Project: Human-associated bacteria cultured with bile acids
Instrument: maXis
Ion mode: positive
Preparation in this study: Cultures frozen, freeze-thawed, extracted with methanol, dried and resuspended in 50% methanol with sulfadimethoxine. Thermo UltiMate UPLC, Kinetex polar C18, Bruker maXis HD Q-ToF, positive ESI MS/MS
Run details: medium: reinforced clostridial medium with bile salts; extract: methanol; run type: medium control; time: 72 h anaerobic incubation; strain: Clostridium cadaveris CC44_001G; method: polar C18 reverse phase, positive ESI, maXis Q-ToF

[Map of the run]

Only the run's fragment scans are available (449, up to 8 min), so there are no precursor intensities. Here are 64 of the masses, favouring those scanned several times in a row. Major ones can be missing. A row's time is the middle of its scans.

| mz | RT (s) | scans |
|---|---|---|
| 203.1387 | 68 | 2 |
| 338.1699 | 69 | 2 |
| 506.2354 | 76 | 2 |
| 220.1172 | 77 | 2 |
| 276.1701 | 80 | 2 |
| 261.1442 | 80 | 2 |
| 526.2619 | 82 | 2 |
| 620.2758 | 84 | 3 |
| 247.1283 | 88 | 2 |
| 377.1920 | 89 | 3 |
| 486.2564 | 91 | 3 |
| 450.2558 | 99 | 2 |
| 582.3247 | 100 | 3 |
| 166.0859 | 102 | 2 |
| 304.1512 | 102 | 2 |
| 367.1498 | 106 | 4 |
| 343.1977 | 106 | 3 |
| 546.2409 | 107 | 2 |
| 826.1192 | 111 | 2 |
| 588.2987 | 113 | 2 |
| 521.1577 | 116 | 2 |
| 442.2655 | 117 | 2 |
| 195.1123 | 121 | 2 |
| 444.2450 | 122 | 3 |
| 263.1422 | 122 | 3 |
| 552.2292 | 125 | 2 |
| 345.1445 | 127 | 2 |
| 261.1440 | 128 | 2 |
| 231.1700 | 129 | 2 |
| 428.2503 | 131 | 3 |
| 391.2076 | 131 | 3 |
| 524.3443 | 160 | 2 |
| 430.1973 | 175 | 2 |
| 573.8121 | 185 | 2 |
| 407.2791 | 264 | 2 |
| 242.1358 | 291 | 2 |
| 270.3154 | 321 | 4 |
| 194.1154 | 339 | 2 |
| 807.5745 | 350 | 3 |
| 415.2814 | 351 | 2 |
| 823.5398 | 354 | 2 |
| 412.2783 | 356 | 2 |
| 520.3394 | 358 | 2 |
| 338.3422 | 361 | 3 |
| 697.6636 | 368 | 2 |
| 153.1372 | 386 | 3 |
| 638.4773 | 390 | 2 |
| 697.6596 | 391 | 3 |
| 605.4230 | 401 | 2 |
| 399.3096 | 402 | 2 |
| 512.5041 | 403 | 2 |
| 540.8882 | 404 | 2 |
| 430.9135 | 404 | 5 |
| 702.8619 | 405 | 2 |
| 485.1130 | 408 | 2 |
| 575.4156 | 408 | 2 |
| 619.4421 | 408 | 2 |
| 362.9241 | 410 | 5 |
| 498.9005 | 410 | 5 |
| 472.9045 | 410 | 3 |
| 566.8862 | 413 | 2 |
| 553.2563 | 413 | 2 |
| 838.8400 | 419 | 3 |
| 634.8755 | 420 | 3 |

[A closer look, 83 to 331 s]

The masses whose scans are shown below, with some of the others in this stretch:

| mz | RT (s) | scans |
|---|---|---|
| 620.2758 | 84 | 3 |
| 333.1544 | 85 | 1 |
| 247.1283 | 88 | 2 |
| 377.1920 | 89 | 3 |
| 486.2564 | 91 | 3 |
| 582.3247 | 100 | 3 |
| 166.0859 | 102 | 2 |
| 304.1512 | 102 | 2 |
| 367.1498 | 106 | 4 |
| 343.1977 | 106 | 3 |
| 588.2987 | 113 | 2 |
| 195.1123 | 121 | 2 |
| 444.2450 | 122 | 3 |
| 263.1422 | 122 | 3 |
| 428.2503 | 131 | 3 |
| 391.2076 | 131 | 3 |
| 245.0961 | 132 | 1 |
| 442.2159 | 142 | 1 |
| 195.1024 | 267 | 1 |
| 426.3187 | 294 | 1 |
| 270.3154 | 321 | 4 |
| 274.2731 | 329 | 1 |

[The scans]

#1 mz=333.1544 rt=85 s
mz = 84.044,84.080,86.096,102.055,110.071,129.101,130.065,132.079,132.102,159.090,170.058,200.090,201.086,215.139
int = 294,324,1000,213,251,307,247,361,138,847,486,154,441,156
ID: Tentative composition C16H21N4O4+. A better scan would help confirm this.
Peak assignments: 84.044: C4H6NO+; 86.096: C5H12N+; 102.055: C4H8NO2+; 110.071: C5H8N3+; 129.101: C6H13N2O+; 130.065: C9H8N+; 132.102: C6H14NO2+; 200.090: C7H12N4O3+•; 201.086: C8H13N2O4+
Ranked candidates for C16H20N4O4 [M+H]+: tryptophylglutamine, NC(=O)CCC(NC(=O)C(N)Cc1c[nH]c2ccccc12)C(=O)O: 22%; Glutaminyl-tryptophan, NC(=O)CCC(N)C(=O)NC(Cc1c[nH]c2ccccc12)C(=O)O: 4%; other: 74%

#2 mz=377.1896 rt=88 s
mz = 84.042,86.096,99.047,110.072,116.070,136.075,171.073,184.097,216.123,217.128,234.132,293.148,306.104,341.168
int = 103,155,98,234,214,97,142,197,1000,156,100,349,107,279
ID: Ion C16H29N2O8+, likely [M+H]+ of C16H28N2O8; structure open. Likely class: Carboxylic acids and derivatives. A better scan would help confirm this.
Peak assignments: 86.096: C5H12N+; 116.070: C5H10NO2+; 136.075: C8H10NO+; 184.097: C9H14NO3+; 216.123: C10H18NO4+; 293.148: C15H21N2O4+; 306.104: C11H18N2O8+•

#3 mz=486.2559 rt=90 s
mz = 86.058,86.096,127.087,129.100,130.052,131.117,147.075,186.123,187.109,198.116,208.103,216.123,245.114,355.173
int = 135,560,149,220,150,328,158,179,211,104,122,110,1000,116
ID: Tentative composition C21H36N5O8+. A better scan would help confirm this.
Peak assignments: 86.096: C5H12N+; 127.087: C6H11N2O+; 130.052: C8H6N2+•; 186.123: C8H16N3O2+; 187.109: C8H15N2O3+; 198.116: C13H14N2+•; 208.103: C5H14N5O4+; 245.114: C10H17N2O5+; 355.173: C16H25N3O6+•

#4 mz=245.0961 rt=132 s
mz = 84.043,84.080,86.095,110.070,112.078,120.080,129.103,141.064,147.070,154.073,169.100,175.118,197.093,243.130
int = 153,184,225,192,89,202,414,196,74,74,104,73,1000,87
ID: Tentative composition C10H17N2O3S+. A better scan would help confirm this.
Peak assignments: 84.043: C4H6NO+; 120.080: C8H10N+; 129.103: C6H13N2O+; 197.093: C9H13N2O3+ loss of CH4S
Ranked candidates for C10H16N2O3S [M+H]+: CSCCCN1C(=O)NC(=O)C(C)(C)C1=O: 9%; CSC12CCCOC(C(=O)N1C)N(C)C2=O: 5%; other: 86%

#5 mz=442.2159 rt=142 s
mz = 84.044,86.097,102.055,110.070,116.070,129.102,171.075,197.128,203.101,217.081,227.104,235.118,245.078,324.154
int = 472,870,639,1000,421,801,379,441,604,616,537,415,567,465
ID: Low-mass fragments fit 116.070 C5H10NO2+, 102.055 C4H8NO2+, 86.097 C5H12N+, 84.044 C4H6NO+. Commonly read as 86.097 (leucine or isoleucine immonium), 84.044 (glutamate or glutamine fragment), though other structures fit. No confident formula. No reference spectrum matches.

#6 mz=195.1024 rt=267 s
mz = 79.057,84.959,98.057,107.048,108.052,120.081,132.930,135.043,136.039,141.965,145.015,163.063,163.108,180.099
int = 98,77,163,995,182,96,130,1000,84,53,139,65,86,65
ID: Tentative composition C11H15O3+. A better scan would help confirm this.

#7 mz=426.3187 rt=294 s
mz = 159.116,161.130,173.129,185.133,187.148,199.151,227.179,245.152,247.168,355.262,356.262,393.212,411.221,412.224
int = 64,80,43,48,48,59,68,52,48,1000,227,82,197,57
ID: Tentative composition C24H44NO5+. This ion alone may not settle the call.
Peak assignments: 159.116: C12H15+; 185.133: C14H17+; 187.148: C14H19+; 227.179: C17H23+; 355.262: C24H35O2+

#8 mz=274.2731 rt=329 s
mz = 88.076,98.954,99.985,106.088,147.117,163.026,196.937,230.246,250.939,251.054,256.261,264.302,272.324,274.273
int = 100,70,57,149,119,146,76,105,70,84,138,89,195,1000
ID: Tentative composition C16H36NO2+. This spectrum alone may not be enough to confirm it.

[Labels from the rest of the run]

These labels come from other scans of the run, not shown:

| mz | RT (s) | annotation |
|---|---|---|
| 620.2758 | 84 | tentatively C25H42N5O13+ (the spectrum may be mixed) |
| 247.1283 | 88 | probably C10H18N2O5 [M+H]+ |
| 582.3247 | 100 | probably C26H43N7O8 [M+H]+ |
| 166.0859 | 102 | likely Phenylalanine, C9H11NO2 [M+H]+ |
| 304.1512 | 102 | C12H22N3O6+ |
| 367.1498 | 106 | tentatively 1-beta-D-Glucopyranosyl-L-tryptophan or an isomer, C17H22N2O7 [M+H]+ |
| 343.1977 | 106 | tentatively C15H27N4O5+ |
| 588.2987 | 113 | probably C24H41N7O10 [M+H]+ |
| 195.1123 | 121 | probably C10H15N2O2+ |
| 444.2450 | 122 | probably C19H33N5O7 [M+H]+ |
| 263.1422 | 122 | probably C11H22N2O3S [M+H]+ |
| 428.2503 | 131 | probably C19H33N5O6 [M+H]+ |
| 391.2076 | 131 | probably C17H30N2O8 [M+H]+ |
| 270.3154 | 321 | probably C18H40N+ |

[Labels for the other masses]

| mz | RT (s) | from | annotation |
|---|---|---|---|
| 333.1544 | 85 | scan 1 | tentatively C16H21N4O4+ |
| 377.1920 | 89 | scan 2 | probably C16H28N2O8 [M+H]+ |
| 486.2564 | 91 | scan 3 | tentatively C21H36N5O8+ |
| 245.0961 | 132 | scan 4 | tentatively C10H17N2O3S+ |
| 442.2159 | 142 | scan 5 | unknown |
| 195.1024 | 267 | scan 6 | tentatively C11H15O3+ |
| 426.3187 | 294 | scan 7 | tentatively C24H44NO5+ |
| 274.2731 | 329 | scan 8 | tentatively C16H36NO2+ |